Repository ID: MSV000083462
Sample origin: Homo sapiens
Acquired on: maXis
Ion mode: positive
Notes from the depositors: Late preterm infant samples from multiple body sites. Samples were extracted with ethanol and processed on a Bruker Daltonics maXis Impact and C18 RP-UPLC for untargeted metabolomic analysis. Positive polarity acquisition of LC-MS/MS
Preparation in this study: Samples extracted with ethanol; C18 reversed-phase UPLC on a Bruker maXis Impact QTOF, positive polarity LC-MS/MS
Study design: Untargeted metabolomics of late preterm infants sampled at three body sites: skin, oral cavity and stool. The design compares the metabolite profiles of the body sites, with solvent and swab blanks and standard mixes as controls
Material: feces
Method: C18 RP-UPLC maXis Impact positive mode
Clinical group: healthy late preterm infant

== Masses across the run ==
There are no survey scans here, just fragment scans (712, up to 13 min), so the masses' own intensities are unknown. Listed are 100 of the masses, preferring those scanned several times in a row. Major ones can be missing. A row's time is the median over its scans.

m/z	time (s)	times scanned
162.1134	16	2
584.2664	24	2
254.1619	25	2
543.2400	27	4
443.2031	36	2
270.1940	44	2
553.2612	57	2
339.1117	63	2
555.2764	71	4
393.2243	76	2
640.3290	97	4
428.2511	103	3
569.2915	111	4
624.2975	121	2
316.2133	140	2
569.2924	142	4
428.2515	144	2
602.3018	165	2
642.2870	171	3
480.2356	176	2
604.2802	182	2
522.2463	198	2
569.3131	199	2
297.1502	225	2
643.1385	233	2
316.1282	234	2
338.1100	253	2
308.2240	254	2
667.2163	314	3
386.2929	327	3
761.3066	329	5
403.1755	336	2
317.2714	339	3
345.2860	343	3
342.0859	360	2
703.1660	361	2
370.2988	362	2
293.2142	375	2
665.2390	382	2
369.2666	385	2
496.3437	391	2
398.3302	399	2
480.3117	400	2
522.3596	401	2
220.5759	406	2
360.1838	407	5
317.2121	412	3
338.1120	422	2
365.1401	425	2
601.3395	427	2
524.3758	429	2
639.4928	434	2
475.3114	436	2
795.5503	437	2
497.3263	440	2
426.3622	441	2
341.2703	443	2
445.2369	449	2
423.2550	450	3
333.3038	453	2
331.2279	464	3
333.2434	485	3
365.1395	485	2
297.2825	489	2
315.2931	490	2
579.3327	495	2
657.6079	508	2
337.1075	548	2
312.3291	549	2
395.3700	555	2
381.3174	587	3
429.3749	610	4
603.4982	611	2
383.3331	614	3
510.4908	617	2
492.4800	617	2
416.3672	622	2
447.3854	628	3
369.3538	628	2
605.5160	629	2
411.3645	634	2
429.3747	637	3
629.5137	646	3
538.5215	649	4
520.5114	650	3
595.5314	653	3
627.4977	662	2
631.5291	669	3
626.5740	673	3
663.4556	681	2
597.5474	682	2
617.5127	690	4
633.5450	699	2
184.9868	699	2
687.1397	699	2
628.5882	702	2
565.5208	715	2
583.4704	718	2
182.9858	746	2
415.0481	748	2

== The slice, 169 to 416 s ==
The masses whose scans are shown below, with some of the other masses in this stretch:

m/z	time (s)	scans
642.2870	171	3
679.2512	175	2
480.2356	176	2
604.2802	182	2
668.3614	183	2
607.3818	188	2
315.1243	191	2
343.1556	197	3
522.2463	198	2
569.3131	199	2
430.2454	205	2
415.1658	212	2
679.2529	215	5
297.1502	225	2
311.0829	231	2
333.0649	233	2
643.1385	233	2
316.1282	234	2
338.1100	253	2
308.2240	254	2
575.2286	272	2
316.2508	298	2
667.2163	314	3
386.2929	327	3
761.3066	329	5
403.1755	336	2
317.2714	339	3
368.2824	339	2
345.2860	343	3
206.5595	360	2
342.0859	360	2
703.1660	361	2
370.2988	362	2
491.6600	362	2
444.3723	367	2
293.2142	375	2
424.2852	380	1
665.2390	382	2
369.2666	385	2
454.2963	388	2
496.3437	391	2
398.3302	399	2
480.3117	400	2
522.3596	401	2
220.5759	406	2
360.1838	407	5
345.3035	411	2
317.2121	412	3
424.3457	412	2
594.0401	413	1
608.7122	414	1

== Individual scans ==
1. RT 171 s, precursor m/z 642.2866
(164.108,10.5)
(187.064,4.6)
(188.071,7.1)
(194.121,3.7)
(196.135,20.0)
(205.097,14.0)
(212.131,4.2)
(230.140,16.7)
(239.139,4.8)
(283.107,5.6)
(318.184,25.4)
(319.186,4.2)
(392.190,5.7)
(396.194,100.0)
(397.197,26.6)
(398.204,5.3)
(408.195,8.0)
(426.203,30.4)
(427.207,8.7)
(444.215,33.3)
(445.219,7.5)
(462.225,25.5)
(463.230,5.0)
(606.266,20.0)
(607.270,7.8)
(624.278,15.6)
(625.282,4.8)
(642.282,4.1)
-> Best ion formula, uncertain: C29H44N3O13+.
Fragment ions: m/z 624.278 C29H42N3O12+ (H2O lost); m/z 606.266 C29H40N3O11+ (2 H2O lost); m/z 462.225 C23H32N3O7+ (C6H12O6 lost); m/z 408.195 C16H30N3O9+; m/z 318.184 C17H24N3O3+; m/z 283.107 C16H15N2O3+; m/z 239.139 C12H19N2O3+; m/z 230.140 C11H20NO4+; m/z 205.097 C11H13N2O2+; m/z 196.135 C11H18NO2+; m/z 188.071 C11H10NO2+; m/z 164.108 C10H14NO+

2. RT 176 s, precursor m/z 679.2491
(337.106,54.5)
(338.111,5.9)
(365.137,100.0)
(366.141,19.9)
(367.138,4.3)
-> Ranked ion formulas (unconfirmed): C29H43O18+, score 0.38.

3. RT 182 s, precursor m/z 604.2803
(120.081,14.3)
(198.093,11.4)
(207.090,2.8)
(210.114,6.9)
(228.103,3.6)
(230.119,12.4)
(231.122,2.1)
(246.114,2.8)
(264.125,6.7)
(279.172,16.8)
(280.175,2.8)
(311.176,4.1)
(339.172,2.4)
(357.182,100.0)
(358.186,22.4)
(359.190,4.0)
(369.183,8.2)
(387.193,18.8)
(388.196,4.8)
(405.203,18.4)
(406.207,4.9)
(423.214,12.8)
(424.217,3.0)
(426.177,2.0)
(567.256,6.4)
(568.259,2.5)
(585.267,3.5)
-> Not annotated.

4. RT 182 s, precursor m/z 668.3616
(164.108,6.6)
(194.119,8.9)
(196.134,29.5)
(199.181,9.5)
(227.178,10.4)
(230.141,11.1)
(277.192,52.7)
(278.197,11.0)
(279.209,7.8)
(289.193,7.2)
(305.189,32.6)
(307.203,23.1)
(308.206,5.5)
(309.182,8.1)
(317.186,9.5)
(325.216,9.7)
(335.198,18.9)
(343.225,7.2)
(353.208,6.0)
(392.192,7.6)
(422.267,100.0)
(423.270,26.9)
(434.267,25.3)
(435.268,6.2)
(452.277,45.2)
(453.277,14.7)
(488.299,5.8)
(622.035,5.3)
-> Ranked ion formulas (unconfirmed): C34H55NO10P+, score 0.72. Top candidate: [M+H]+ of C34H54NO10P. If C34H55NO10P+: fragments: 434.267 C21H41NO6P+, 335.198 C16H32O5P+, 317.186 C16H30O4P+, 309.182 C14H30O5P+, 307.203 C15H32O4P+, 289.193 C15H30O3P+, 277.192 C14H30O3P+, 230.141 C11H20NO4+, 227.178 C17H23+, 196.134 C11H18NO2+, 194.119 C11H16NO2+, 164.108 C10H14NO+.

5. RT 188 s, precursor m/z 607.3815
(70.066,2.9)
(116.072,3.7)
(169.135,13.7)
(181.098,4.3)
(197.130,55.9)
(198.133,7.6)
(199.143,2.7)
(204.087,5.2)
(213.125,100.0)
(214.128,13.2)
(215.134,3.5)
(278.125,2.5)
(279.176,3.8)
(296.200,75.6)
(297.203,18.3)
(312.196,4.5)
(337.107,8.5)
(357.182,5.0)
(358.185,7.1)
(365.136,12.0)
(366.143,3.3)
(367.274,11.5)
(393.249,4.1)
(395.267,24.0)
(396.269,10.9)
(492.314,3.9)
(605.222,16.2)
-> Tentatively CC(C)C(NC(=O)C1CCCN1)C(=O)NC(C(=O)NC(C(=O)N1CCCC1C(=O)N1CCCC1C(=O)O)C(C)C)C(C)C or a related isomer (C30H50N6O7, [M+H]+). Likely class: Polypeptides.
Fragment ions: m/z 365.136 C17H21N2O7+; m/z 337.107 C15H17N2O7+; m/z 213.125 C10H17N2O3+; m/z 197.130 C10H17N2O2+; m/z 181.098 C9H13N2O2+; m/z 169.135 C9H17N2O+

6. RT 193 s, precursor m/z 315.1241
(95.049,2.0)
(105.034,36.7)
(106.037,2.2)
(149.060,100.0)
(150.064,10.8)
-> [M+H]+ of C18H18O5; best candidate, uncertain: Diethylene glycol dibenzoate, O=C(OCCOCCOC(=O)c1ccccc1)c1ccccc1.
Chance of each structure for C18H18O5 [M+H]+: Diethylene glycol dibenzoate, O=C(OCCOCCOC(=O)c1ccccc1)c1ccccc1, p=56%; none of these, p=44%
Fragment ions: m/z 149.060 C9H9O2+ (C9H10O3 lost); m/z 105.034 C7H5O+

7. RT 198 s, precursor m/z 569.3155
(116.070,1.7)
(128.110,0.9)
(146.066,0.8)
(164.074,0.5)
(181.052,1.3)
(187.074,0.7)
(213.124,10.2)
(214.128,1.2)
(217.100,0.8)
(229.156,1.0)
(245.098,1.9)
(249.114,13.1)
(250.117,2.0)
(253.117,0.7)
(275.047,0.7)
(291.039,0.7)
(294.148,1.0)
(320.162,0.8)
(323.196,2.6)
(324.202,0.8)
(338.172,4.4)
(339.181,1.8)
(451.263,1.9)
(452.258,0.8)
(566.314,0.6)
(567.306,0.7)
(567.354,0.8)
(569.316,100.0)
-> [M+Na]+ of C24H50O13; best candidate, uncertain: dodecaethylene glycol, OCCOCCOCCOCCOCCOCCOCCOCCOCCOCCOCCOCCO. Likely class: Organooxygen compounds. Another ion of the same compound would help confirm this.
Fragment ions: m/z 569.316 precursor; m/z 181.052 C9H9O4+

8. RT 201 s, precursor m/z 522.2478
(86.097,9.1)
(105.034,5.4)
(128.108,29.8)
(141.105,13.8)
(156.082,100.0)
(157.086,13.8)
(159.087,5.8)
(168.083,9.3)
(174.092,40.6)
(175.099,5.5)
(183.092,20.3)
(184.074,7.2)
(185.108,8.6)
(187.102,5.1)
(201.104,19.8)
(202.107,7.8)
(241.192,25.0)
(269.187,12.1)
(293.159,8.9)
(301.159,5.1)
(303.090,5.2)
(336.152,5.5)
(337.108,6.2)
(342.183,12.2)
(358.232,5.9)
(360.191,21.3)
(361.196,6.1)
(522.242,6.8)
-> Losses from the precursor: C6H10O5 to 360.191, C6H12O6 to 342.183. Fragments with one fitting formula: 86.097 C5H12N+.

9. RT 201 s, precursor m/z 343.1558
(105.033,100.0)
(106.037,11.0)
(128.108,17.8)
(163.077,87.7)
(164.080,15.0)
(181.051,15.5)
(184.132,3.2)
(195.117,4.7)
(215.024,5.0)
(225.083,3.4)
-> [M+H]+ of C20H22O5; best candidate, uncertain: Di(propylene glycol) dibenzoate, CC(COCC(C)OC(=O)c1ccccc1)OC(=O)c1ccccc1. Likely class: Benzene and substituted derivatives.
Chance of each structure for C20H22O5 [M+H]+: Di(propylene glycol) dibenzoate, CC(COCC(C)OC(=O)c1ccccc1)OC(=O)c1ccccc1, p=59%; 2-(2-benzoyloxypropoxy)propyl benzoate, CC(COC(=O)c1ccccc1)OCC(C)OC(=O)c1ccccc1, p=11%; 3-(3-benzoyloxypropoxy)propyl benzoate, O=C(OCCCOCCCOC(=O)c1ccccc1)c1ccccc1, p=10%; 2-(1-benzoyloxypropan-2-yloxy)propyl benzoate, CC(COC(=O)c1ccccc1)OC(C)COC(=O)c1ccccc1, p=9%; none of these, p=11%
Fragment ions: m/z 195.117 C15H15+ (C5H8O5 lost); m/z 181.051 C9H9O4+ (C11H14O lost); m/z 163.077 C10H11O2+ (C10H12O3 lost); m/z 105.033 C7H5O+

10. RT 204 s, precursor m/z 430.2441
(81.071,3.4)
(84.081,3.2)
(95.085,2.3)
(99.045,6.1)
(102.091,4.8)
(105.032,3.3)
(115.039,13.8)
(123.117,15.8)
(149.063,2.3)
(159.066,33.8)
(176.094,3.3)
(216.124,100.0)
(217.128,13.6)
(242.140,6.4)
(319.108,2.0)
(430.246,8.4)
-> [M+H]+ of C21H35NO8, probably COC(=O)CCC(=O)OCCN1C(C)(C)CC(OC(=O)CCC(=O)OC)CC1(C)C. Likely class: Carboxylic acids and derivatives.
Chance of each structure for C21H35NO8 [M+H]+: COC(=O)CCC(=O)OCCN1C(C)(C)CC(OC(=O)CCC(=O)OC)CC1(C)C, p=78%; none of these, p=22%
Fragment ions: m/z 430.246 precursor; m/z 242.140 C12H20NO4+ (C9H16O4 lost); m/z 216.124 C10H18NO4+; m/z 159.066 C7H11O4+ (piece *CCOC(=O)CCC(=O)OC); m/z 123.117 C9H15+; m/z 115.039 C5H7O3+ (piece *C(=O)CCC(=O)OC); m/z 102.091 C5H12NO+; m/z 99.045 C5H7O2+

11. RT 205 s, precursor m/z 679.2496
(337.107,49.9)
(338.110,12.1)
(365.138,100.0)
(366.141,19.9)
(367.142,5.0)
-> Best ion formula, uncertain: C38H40NaO10+. Another ion of the same compound would help confirm this.

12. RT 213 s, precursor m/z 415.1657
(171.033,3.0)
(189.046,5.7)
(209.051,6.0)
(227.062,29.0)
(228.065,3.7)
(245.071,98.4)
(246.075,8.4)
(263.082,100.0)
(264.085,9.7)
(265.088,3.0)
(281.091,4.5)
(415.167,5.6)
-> Best ion formula, uncertain: C19H27O10+. Possibly formed in the source. Much of the strong signal is not assigned to this ion.

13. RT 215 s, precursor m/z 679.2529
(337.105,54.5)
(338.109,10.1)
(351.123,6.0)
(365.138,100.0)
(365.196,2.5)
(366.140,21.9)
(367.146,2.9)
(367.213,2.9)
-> Best ion formula, uncertain: C38H40NaO10+. Another ion of the same compound would help confirm this.

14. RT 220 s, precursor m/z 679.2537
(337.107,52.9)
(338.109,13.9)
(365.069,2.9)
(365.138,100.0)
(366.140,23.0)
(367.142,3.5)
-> Best ion formula, uncertain: C38H40NaO10+. Another ion of the same compound would help confirm this.

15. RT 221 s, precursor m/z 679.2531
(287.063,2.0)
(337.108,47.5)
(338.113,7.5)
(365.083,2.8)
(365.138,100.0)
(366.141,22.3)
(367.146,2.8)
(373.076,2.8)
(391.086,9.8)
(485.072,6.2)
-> Best ion formula, uncertain: C38H40NaO10+. Another ion of the same compound would help confirm this.
Fragment ions: m/z 391.086 C22H15O7+

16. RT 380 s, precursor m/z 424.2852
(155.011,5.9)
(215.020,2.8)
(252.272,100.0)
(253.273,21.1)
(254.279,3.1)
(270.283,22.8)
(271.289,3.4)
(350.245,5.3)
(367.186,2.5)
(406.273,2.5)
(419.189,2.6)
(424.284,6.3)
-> C20H43NO6P+; most likely C20H42NO6P as [M+H]+. No structure assigned. Likely class: Glycerophospholipids.
Fragment ions: m/z 424.284 precursor; m/z 350.245 C17H37NO4P+ (C3H6O2 lost); m/z 270.283 C17H36NO+ (C3H7O5P lost); m/z 252.272 C17H34N+ (C3H9O6P lost); m/z 155.011 C3H8O5P+

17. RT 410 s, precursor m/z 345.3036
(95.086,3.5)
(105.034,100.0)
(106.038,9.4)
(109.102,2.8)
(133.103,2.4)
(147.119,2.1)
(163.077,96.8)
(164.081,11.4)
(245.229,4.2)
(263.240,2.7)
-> Best ion formula, uncertain: C20H41O4+. Much of the strong signal is not assigned to this ion.

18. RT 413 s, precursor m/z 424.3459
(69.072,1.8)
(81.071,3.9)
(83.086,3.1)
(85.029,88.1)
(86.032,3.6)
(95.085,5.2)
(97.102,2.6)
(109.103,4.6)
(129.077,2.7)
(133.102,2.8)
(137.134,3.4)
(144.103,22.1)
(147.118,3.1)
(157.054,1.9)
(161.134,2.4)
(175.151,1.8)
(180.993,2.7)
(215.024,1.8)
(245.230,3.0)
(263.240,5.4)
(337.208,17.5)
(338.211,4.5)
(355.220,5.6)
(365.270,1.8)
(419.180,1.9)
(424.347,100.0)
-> [M+H]+ of CAR 18:2, C25H45NO4 (rule-based lipid annotation).
Fragment ions: m/z 424.347 precursor; m/z 263.240 C18H31O+ (C7H15NO3 lost); m/z 144.103 C7H14NO2+; m/z 109.103 C8H13+; m/z 95.085 C7H11+; m/z 85.029 C4H5O2+; m/z 81.071 C6H9+

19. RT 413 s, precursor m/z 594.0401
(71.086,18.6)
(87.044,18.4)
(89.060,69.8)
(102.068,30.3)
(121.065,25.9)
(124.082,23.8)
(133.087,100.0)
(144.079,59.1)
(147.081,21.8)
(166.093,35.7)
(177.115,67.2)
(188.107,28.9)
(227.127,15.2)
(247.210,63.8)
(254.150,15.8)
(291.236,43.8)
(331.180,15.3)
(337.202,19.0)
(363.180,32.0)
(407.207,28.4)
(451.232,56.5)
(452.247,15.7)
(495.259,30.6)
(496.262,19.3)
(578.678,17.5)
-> Fragments with one fitting formula: 89.060 C4H9O2+, 87.044 C4H7O2+, 71.086 C5H11+. Possible markers: 89.060 (polyethylene glycol unit).

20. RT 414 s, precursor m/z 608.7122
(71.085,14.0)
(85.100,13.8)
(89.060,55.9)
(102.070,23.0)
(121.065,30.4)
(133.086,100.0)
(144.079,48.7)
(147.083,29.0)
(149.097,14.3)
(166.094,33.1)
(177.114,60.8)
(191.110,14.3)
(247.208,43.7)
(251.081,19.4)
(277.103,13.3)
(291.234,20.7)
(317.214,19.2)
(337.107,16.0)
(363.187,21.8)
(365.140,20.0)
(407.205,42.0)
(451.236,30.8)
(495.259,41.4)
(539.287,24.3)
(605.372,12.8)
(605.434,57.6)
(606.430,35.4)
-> Fragments with one fitting formula: 89.060 C4H9O2+, 71.085 C5H11+. Possible markers: 89.060 (polyethylene glycol unit).

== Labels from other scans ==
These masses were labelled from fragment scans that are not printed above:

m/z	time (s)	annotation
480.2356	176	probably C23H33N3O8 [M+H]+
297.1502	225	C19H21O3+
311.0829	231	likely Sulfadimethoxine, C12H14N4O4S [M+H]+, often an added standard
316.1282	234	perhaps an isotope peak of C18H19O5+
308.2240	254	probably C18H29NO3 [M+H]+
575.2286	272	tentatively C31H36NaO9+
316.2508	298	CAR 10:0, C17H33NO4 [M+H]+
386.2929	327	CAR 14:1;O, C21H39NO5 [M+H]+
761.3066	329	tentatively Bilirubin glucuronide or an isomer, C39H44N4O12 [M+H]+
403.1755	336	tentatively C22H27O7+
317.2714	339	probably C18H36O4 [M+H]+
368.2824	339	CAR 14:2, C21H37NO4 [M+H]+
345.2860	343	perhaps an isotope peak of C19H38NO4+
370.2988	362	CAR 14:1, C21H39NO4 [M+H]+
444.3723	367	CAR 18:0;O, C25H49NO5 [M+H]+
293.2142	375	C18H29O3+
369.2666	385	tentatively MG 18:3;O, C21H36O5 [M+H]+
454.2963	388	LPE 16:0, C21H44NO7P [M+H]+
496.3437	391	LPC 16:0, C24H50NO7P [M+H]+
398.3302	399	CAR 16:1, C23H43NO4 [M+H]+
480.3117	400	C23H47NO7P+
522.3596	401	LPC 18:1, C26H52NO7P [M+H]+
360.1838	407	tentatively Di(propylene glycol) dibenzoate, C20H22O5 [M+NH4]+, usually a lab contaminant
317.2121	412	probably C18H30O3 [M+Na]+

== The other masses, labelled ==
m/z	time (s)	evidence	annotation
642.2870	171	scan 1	tentatively C29H44N3O13+
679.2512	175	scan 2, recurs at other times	unknown (perhaps background, or a peak's tail)
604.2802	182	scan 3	unknown
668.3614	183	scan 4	unknown
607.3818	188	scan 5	tentatively CC(C)C(NC(=O)C1CCCN1)C(=O)NC(C(=O)NC(C(=O)N1CCCC1C(=O)N1CCCC1C(=O)O)C(C)C)C(C)C or an isomer, C30H50N6O7 [M+H]+
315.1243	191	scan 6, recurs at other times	tentatively Diethylene glycol dibenzoate, C18H18O5 [M+H]+, usually a lab contaminant (perhaps background, or a peak's tail)
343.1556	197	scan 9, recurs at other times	tentatively Di(propylene glycol) dibenzoate, C20H22O5 [M+H]+, usually a lab contaminant (perhaps background, or a peak's tail)
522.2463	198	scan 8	unknown
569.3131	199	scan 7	tentatively dodecaethylene glycol, C24H50O13 [M+Na]+, usually a lab contaminant
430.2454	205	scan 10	likely COC(=O)CCC(=O)OCCN1C(C)(C)CC(OC(=O)CCC(=O)OC)CC1(C)C, C21H35NO8 [M+H]+, usually a lab contaminant
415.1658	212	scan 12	tentatively C19H27O10+ (the spectrum may be mixed)
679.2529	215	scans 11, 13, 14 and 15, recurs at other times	tentatively C38H40NaO10+ (perhaps background, or a peak's tail)
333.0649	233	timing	probably [M+Na]+ of the molecule that gives 311.0829 (likely Sulfadimethoxine), often an added standard
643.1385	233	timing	probably [2M+Na]+ of the molecule that gives 311.0829 (likely Sulfadimethoxine), often an added standard
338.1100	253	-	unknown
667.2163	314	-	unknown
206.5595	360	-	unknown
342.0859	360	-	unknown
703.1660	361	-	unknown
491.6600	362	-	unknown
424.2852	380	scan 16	probably C20H42NO6P [M+H]+
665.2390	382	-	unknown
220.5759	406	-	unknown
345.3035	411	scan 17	tentatively C20H41O4+ (the spectrum may be mixed)
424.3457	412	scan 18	CAR 18:2, C25H45NO4 [M+H]+
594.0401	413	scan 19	unknown
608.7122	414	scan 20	unknown

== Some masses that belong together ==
- At 231 s, 3 masses probably come from one molecule, likely Sulfadimethoxine (C12H14N4O4S), often an added standard: 311.0829 [M+H]+, 333.0649 [M+Na]+ and 643.1385 [2M+Na]+.